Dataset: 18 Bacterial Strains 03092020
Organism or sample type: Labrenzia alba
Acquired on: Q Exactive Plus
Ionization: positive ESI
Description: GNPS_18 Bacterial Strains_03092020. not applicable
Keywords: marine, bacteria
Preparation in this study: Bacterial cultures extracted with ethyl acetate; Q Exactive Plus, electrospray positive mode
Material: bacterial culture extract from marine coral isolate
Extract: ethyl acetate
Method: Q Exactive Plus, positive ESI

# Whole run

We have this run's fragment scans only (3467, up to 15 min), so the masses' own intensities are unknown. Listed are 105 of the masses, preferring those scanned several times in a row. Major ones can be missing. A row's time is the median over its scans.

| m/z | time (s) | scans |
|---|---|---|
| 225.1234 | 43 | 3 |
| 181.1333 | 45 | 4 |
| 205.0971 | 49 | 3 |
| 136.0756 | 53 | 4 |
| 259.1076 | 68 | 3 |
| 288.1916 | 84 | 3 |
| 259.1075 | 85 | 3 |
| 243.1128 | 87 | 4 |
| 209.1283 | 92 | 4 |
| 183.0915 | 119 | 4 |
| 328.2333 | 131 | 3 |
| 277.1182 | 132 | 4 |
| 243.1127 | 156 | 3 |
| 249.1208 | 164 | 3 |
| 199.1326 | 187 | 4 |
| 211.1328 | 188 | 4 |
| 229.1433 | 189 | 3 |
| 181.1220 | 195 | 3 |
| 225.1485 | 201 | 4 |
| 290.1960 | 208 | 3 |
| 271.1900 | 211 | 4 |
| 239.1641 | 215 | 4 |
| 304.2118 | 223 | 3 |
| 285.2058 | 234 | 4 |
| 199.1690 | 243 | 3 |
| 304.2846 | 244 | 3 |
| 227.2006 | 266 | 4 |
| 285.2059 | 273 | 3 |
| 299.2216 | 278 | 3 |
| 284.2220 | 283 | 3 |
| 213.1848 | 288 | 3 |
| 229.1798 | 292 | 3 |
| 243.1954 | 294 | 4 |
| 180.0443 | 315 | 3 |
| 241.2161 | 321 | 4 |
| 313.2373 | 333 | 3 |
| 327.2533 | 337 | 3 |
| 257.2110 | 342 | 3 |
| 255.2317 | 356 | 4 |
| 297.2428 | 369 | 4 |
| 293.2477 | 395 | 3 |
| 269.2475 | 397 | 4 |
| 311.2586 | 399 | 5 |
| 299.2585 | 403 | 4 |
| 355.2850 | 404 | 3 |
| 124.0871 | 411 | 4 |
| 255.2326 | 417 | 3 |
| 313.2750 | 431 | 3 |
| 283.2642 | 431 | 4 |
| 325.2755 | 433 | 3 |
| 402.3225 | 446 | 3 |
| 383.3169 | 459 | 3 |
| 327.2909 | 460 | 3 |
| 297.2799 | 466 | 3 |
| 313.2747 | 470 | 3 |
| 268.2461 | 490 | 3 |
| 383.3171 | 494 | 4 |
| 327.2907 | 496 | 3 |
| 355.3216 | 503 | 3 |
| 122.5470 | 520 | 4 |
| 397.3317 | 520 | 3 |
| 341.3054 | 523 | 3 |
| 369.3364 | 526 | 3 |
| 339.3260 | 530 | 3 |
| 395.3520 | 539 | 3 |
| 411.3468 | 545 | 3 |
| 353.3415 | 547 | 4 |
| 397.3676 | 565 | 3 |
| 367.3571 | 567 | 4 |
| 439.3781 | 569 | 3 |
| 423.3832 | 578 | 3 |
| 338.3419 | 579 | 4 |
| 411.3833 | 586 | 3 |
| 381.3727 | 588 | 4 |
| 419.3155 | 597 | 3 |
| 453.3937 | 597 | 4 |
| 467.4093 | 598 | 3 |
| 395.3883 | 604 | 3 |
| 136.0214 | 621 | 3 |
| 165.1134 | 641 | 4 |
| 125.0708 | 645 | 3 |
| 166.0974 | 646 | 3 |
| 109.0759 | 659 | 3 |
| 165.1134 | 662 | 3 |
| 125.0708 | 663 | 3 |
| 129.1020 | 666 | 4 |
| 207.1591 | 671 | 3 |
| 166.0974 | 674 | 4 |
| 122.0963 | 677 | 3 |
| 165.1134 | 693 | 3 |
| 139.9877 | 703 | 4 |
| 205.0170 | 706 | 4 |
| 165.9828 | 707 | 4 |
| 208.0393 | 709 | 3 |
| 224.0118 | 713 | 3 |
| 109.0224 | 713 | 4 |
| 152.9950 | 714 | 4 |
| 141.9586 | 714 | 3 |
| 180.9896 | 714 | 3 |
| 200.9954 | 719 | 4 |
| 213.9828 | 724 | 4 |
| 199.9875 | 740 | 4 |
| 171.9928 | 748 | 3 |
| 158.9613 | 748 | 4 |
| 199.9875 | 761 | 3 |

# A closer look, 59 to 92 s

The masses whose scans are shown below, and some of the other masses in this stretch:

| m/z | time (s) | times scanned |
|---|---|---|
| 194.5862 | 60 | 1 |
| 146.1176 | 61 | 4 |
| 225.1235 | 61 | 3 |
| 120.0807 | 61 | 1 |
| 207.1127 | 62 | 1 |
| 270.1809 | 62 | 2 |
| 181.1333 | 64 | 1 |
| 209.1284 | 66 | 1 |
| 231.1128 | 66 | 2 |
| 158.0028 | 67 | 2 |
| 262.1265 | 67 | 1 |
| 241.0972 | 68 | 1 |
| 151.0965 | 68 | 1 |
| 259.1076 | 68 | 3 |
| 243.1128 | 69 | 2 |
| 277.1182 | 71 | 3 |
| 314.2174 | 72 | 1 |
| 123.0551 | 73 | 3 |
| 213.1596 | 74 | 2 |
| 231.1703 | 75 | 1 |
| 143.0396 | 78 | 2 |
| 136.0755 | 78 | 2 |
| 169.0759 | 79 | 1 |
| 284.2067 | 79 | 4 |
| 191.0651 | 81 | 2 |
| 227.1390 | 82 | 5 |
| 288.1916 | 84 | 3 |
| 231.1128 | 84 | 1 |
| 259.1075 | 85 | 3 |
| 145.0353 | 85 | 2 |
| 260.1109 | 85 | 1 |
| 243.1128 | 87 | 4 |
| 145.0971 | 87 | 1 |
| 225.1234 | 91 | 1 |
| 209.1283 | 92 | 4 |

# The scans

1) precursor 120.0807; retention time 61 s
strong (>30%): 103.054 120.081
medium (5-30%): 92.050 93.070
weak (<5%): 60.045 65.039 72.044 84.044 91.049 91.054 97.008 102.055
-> The ion is C8H10N+. (p = 1.00).
Assigned peaks:
120.081 = precursor
103.054 = C8H7+ (loss of NH3)
93.070 = C7H9+ (loss of HCN)
92.050 = C6H6N+ (loss of C2H4)
91.054 = C7H7+ (loss of CH3N)
65.039 = C5H5+ (loss of C3H5N)

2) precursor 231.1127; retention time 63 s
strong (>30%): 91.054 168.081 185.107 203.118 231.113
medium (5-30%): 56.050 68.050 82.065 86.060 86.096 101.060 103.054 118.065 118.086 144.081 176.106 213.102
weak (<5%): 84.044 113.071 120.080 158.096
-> The ion is C13H15N2O2+. (p = 0.99).
Assigned peaks:
231.113 = precursor
213.102 = C13H13N2O+ (loss of H2O)
203.118 = C12H15N2O+ (loss of CO)
185.107 = C12H13N2+ (loss of CH2O2)
176.106 = C11H14NO+ (loss of C2HNO)
168.081 = C12H10N+ (loss of CH5NO2)
144.081 = C10H10N+ (loss of C3H5NO2)
120.080 = C8H10N+ (loss of C5H5NO2)
118.065 = C8H8N+ (loss of C5H7NO2)
113.071 = C5H9N2O+ (loss of C8H6O)
103.054 = C8H7+ (loss of C5H8N2O2)
101.060 = C5H9O2+ (loss of C8H6N2)
91.054 = C7H7+ (loss of C6H8N2O2)
86.060 = C4H8NO+ (loss of C9H7NO)
84.044 = C4H6NO+ (loss of C9H9NO)
82.065 = C5H8N+ (loss of C8H7NO2)
68.050 = C4H6N+ (loss of C9H9NO2)
56.050 = C3H6N+ (loss of C10H9NO2)

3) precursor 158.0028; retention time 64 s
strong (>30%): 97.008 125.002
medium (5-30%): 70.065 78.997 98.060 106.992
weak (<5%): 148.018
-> No confident formula. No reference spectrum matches.

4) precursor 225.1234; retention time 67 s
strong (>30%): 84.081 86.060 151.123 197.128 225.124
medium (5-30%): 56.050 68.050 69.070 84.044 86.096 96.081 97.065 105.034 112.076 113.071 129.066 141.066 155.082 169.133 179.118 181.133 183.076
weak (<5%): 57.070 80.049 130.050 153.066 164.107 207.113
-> Ion C11H17N2O3+, likely [M+H]+ of C11H16N2O3; structure open. (p = 0.78).
Chance of each structure for C11H16N2O3 [M+H]+:
CC(C)C=C1NC(=O)C2CC(O)CN2C1=O (in silico), p=0.16
none of these, p=0.84
Assigned peaks:
225.124 = precursor
197.128 = C10H17N2O2+ (loss of CO)
183.076 = C8H11N2O3+ (loss of C3H6)
181.133 = C10H17N2O+ (loss of CO2)
179.118 = C10H15N2O+ (loss of CH2O2)
169.133 = C9H17N2O+ (loss of C2O2)
155.082 = C7H11N2O2+ (loss of C4H6O)
151.123 = C9H15N2+ (loss of C2H2O3)
141.066 = C6H9N2O2+ (loss of C5H8O)
130.050 = C5H8NO3+ (loss of C6H9N)
129.066 = C5H9N2O2+ (loss of C6H8O)
113.071 = C5H9N2O+ (loss of C6H8O2)
112.076 = C6H10NO+ (loss of C5H7NO2)
105.034 = C7H5O+ (loss of C4H12N2O2)
97.065 = C6H9O+ (loss of C5H8N2O2)
96.081 = C6H10N+ (loss of C5H7NO3)
86.096 = C5H12N+ (loss of C6H5NO3)
86.060 = C4H8NO+ (loss of C7H9NO2)
84.081 = C5H10N+ (loss of C6H7NO3)
84.044 = C4H6NO+ (loss of C7H11NO2)
80.049 = C5H6N+ (loss of C6H11NO3)
69.070 = C5H9+ (loss of C6H8N2O3)
68.050 = C4H6N+ (loss of C7H11NO3)
57.070 = C4H9+ (loss of C7H8N2O3)
56.050 = C3H6N+ (loss of C8H11NO3)

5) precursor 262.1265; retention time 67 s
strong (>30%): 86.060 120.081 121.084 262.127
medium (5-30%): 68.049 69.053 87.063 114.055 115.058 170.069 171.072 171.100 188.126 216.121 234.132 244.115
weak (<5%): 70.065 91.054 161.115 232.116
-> Ion formula probably C14H17N2O3+. The selected precursor is its M+1 isotope peak. (p = 0.80)

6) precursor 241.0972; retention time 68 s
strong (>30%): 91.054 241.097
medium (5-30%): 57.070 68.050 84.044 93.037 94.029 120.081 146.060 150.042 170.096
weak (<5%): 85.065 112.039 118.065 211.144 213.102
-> Ion C14H13N2O2+, likely [M+H]+ of C14H12N2O2; structure open. (p = 0.76).
Chance of each structure for C14H12N2O2 [M+H]+:
3-benzyl-2,3-dihydropyrrolo[1,2-a]pyrazine-1,4-dione, O=C1NC(Cc2ccccc2)C(=O)n2cccc21 (in silico), p=0.11
none of these, p=0.89
Assigned peaks:
241.097 = precursor
170.096 = C12H12N+ (loss of C2HNO2)
150.042 = C7H6N2O2+•
146.060 = C9H8NO+ (loss of C5H5NO)
120.081 = C8H10N+ (loss of C6H3NO2)
94.029 = C5H4NO+ (loss of C9H9NO)
91.054 = C7H7+ (loss of C7H6N2O2)
84.044 = C4H6NO+ (loss of C10H7NO)
68.050 = C4H6N+ (loss of C10H7NO2)

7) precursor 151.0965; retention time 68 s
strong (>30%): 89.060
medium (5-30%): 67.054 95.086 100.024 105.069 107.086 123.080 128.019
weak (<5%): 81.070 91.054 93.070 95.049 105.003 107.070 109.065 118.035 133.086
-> Ion C6H15O4+, likely [M+H]+ of C6H14O4; structure open. (p = 0.97).
Chance of each structure for C6H14O4 [M+H]+:
Triethylene glycol, OCCOCCOCCO, p=0.62
none of these, p=0.38
Assigned peaks:
107.070 = C4H11O3+ (loss of C2H4O)
89.060 = C4H9O2+ (loss of C2H6O2)
67.054 = C5H7+

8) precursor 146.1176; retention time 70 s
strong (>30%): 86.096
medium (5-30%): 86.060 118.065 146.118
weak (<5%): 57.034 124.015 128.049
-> The ion is C7H16NO2+. (p = 1.00).
Assigned peaks:
146.118 = precursor
86.096 = C5H12N+ (loss of C2H4O2)
86.060 = C4H8NO+ (loss of C3H8O)
57.034 = C3H5O+ (loss of C4H11NO)

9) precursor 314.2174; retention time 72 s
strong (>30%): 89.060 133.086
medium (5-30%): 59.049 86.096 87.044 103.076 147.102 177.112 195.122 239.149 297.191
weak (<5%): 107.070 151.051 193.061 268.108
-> Ion C13H32NO7+, likely [M+NH4]+ of C13H28O7; structure open. (p = 0.99).
Assigned peaks:
297.191 = C13H29O7+ (loss of NH3)
239.149 = C10H23O6+ (loss of C3H9NO)
195.122 = C8H19O5+ (loss of C5H13NO2)
147.102 = C7H15O3+
133.086 = C6H13O3+
107.070 = C4H11O3+
103.076 = C5H11O2+
89.060 = C4H9O2+
87.044 = C4H7O2+
59.049 = C3H7O+

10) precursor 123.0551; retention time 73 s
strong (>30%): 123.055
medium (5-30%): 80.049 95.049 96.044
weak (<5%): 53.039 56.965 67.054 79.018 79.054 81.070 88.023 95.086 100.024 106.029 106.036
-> Likely Nicotinamide, NC(=O)c1cccnc1 (C6H6N2O, [M+H]+). (p = 0.82).
Chance of each structure for C6H6N2O [M+H]+:
Nicotinamide, NC(=O)c1cccnc1, p=0.82
none of these, p=0.18
Assigned peaks:
123.055 = precursor
106.029 = C6H4NO+ (loss of NH3)
96.044 = C5H6NO+ (loss of HCN)
80.049 = C5H6N+ (loss of HNCO)
79.018 = C5H3O+ (loss of CH4N2)
67.054 = C5H7+ (loss of CN2O)
53.039 = C4H5+ (loss of C2H2N2O)

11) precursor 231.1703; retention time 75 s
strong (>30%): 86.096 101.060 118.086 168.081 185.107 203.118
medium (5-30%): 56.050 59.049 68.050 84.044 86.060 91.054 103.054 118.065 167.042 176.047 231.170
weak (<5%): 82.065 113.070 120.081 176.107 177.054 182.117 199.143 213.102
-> Ion C11H23N2O3+, likely [M+H]+ of C11H22N2O3; structure open. (p = 0.99).
Assigned peaks:
231.170 = precursor
182.117 = C10H16NO2+
120.081 = C8H10N+
118.086 = C5H12NO2+ (loss of C6H11NO)
118.065 = C8H8N+
103.054 = C8H7+
101.060 = C5H9O2+ (loss of C6H14N2O)
91.054 = C7H7+
86.096 = C5H12N+ (loss of C6H11NO3)
86.060 = C4H8NO+ (loss of C7H15NO2)
84.044 = C4H6NO+ (loss of C7H17NO2)
82.065 = C5H8N+ (loss of C6H15NO3)
68.050 = C4H6N+ (loss of C7H17NO3)
59.049 = C3H7O+ (loss of C8H16N2O2)
56.050 = C3H6N+ (loss of C8H17NO3)

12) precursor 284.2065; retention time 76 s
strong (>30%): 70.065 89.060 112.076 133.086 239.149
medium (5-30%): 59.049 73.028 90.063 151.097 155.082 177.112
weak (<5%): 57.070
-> The ion is C12H30NO6+. (p = 0.98). Likely class: Organooxygen compounds.
Assigned peaks:
239.149 = C10H23O6+ (loss of C2H7N)
151.097 = C6H15O4+ (loss of C6H15NO2)
133.086 = C6H13O3+
89.060 = C4H9O2+
73.028 = C3H5O2+
59.049 = C3H7O+

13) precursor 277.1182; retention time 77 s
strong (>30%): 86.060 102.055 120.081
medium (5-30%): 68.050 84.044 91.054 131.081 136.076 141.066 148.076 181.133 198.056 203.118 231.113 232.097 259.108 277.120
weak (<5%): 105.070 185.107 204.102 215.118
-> Ion C14H17N2O4+, likely [M+H]+ of C14H16N2O4; structure open. (p = 0.79). Likely class: Carboxylic acids and derivatives.
Assigned peaks:
277.120 = precursor
259.108 = C14H15N2O3+ (loss of H2O)
232.097 = C13H14NO3+ (loss of CH3NO)
231.113 = C13H15N2O2+ (loss of CH2O2)
203.118 = C12H15N2O+ (loss of C2H2O3)
198.056 = C12H8NO2+
185.107 = C12H13N2+ (loss of C2H4O4)
148.076 = C9H10NO+ (loss of C5H7NO3)
141.066 = C6H9N2O2+ (loss of C8H8O2)
136.076 = C8H10NO+ (loss of C6H7NO3)
131.081 = C5H11N2O2+ (loss of C9H6O2)
120.081 = C8H10N+ (loss of C6H7NO4)
102.055 = C4H8NO2+ (loss of C10H9NO2)
91.054 = C7H7+ (loss of C7H10N2O4)
86.060 = C4H8NO+ (loss of C10H9NO3)
84.044 = C4H6NO+ (loss of C10H11NO3)
68.050 = C4H6N+

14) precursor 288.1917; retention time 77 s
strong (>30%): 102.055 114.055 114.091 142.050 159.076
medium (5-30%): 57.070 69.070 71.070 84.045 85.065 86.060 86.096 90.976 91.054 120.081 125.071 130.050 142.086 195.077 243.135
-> Losses from the precursor: C2H7N to 243.135. By mass alone: 159.076 C6H11N2O3+, 142.050 C6H8NO3+, 130.050 C5H8NO3+, 120.081 C8H10N+, 114.055 C5H8NO2+, 102.055 C4H8NO2+, 91.054 C7H7+, 86.096 C5H12N+, 86.060 C4H8NO+, 84.045 C4H6NO+, 69.070 C5H9+, 57.070 C4H9+. Formula candidates: C13H26N3O4+ 0.37. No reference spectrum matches.

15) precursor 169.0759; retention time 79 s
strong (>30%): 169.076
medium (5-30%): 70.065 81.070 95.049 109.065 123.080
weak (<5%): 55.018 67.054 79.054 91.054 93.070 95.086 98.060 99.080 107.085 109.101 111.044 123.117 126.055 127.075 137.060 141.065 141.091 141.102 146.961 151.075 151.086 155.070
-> Ion formula probably C11H9N2+. The call may need more than this one scan.

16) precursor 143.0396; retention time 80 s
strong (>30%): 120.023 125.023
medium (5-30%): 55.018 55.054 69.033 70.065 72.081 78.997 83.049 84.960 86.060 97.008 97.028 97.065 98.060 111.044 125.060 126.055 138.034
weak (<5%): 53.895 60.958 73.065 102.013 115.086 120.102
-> By mass alone: 70.065 C4H8N+. No confident formula. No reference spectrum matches.

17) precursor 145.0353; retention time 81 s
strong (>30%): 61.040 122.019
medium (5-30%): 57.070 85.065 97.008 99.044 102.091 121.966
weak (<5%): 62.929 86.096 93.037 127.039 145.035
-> By mass alone: 99.044 C5H7O2+. No confident formula. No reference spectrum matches.

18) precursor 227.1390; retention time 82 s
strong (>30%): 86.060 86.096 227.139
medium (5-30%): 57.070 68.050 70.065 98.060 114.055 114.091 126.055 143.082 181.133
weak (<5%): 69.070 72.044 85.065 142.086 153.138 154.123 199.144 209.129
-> [M+H]+ of C11H18N2O3; probably cyclo(L-Leu-L-4-Hyp), CC(C)CC1NC(=O)C2CC(O)CN2C1=O or a near isomer. (p = 0.78).
Chance of each structure for C11H18N2O3 [M+H]+:
cyclo(L-Leu-L-4-Hyp), CC(C)CC1NC(=O)C2CC(O)CN2C1=O, p=0.17
CCC(C)C1NC(=O)C2CC(O)CN2C1=O, p=0.06
CCC(C)C1NC(=O)C2C(O)CCN2C1=O, p=0.03
none of these, p=0.74
Assigned peaks:
227.139 = precursor
199.144 = C10H19N2O2+ (loss of CO)
181.133 = C10H17N2O+ (loss of CH2O2)
143.082 = C6H11N2O2+ (loss of C5H8O)
142.086 = C7H12NO2+ (loss of C4H7NO)
126.055 = C6H8NO2+ (loss of C5H11NO)
114.091 = C6H12NO+ (loss of C5H7NO2)
114.055 = C5H8NO2+ (loss of C6H11NO)
98.060 = C5H8NO+ (loss of C6H11NO2)
86.096 = C5H12N+ (loss of C6H7NO3)
86.060 = C4H8NO+ (loss of C7H11NO2)
85.065 = C5H9O+ (loss of C6H10N2O2)
70.065 = C4H8N+ (loss of C7H11NO3)
69.070 = C5H9+ (loss of C6H10N2O3)
68.050 = C4H6N+ (loss of C7H13NO3)
57.070 = C4H9+ (loss of C7H10N2O3)

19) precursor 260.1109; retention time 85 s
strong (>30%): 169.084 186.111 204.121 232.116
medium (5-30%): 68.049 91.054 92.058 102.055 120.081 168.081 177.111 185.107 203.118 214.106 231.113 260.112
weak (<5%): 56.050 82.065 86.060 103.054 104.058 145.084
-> Ion formula probably C14H15N2O3+. The selected precursor is its M+1 isotope peak.

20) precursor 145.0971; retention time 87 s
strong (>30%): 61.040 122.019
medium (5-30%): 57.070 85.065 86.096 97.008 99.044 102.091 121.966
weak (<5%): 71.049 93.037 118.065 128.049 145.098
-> Ion C6H13N2O2+, likely [M+H]+ of C6H12N2O2; structure open. (p = 0.85).
Assigned peaks:
145.098 = precursor
102.091 = C5H12NO+ (loss of HNCO)
99.044 = C5H7O2+ (loss of CH6N2)
86.096 = C5H12N+ (loss of CHNO2)
85.065 = C5H9O+ (loss of CH4N2O)
57.070 = C4H9+ (loss of C2H4N2O2)

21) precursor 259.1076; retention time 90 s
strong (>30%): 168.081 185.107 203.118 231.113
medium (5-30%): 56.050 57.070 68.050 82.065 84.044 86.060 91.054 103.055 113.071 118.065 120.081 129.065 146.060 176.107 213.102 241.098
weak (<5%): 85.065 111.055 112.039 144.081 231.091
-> Ion C14H15N2O3+, likely [M+H]+ of C14H14N2O3; structure open. (p = 0.72).
Chance of each structure for C14H14N2O3 [M+H]+:
O=C1NC(=Cc2ccccc2)C(=O)N2CC(O)CC12 (in silico), p=0.19
O=C1C(=Cc2ccccc2)NC(=O)C2(O)CCCN12, p=0.04
none of these, p=0.77
Assigned peaks:
241.098 = C14H13N2O2+ (loss of H2O)
231.113 = C13H15N2O2+ (loss of CO)
213.102 = C13H13N2O+ (loss of CH2O2)
203.118 = C12H15N2O+ (loss of C2O2)
185.107 = C12H13N2+ (loss of C2H2O3)
176.107 = C11H14NO+ (loss of C3HNO2)
168.081 = C12H10N+ (loss of C2H5NO3)
146.060 = C9H8NO+ (loss of C5H7NO2)
144.081 = C10H10N+ (loss of C4H5NO3)
129.065 = C5H9N2O2+ (loss of C9H6O)
120.081 = C8H10N+ (loss of C6H5NO3)
118.065 = C8H8N+ (loss of C6H7NO3)
113.071 = C5H9N2O+ (loss of C9H6O2)
112.039 = C5H6NO2+ (loss of C9H9NO)
111.055 = C5H7N2O+ (loss of C9H8O2)
103.055 = C8H7+ (loss of C6H8N2O3)
91.054 = C7H7+ (loss of C7H8N2O3)
86.060 = C4H8NO+ (loss of C10H7NO2)
85.065 = C5H9O+ (loss of C9H6N2O2)
84.044 = C4H6NO+ (loss of C10H9NO2)
82.065 = C5H8N+ (loss of C9H7NO3)
68.050 = C4H6N+ (loss of C10H9NO3)
57.070 = C4H9+
56.050 = C3H6N+

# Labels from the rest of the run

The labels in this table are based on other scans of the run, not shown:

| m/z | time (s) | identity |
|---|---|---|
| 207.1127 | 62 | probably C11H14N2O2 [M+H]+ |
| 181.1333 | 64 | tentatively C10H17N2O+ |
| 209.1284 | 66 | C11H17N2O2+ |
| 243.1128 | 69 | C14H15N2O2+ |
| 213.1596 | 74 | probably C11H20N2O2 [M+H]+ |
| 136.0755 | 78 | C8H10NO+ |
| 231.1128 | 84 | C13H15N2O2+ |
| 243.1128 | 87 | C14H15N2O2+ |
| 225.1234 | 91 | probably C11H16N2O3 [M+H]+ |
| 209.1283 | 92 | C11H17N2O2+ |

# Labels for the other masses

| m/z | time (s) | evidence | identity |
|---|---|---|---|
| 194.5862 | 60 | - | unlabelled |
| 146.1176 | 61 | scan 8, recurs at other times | C7H16NO2+ (perhaps background, or a peak's tail) |
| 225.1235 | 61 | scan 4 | probably C11H16N2O3 [M+H]+ |
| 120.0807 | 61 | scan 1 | C8H10N+ |
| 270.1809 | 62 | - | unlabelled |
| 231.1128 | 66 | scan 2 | C13H15N2O2+ |
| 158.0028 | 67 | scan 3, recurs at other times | unlabelled (perhaps background, or a peak's tail) |
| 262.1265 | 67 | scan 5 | perhaps an isotope peak of C14H17N2O3+ |
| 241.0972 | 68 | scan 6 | probably C14H12N2O2 [M+H]+ |
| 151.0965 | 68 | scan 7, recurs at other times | probably C6H14O4 [M+H]+ (perhaps background, or a peak's tail) |
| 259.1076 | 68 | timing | probably [M+H-H2O]+ of the molecule that gives 277.1182 (C14H16N2O4) |
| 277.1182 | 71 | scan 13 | probably C14H16N2O4 [M+H]+ |
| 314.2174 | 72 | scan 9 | probably C13H28O7 [M+NH4]+ |
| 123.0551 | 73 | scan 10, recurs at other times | likely Nicotinamide, C6H6N2O [M+H]+ (perhaps background, or a peak's tail) |
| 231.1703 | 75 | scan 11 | probably C11H22N2O3 [M+H]+ |
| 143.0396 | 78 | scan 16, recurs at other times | unlabelled (perhaps background, or a peak's tail) |
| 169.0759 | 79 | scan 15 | tentatively C11H9N2+ |
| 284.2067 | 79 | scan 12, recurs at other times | C12H30NO6+ (perhaps background, or a peak's tail) |
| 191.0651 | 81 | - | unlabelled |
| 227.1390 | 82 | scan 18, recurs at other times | likely cyclo(L-Leu-L-4-Hyp) or an isomer, C11H18N2O3 [M+H]+ (perhaps background, or a peak's tail) |
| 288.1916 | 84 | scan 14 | unlabelled |
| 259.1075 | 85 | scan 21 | probably C14H14N2O3 [M+H]+ |
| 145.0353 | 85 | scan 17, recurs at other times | unlabelled (perhaps background, or a peak's tail) |
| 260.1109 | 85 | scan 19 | perhaps an isotope peak of C14H15N2O3+ |
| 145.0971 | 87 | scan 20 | probably C6H12N2O2 [M+H]+ |

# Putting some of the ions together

- At 71 s, 2 masses probably come from one molecule, C14H16N2O4: 277.1182 [M+H]+ and 259.1076 [M+H-H2O]+.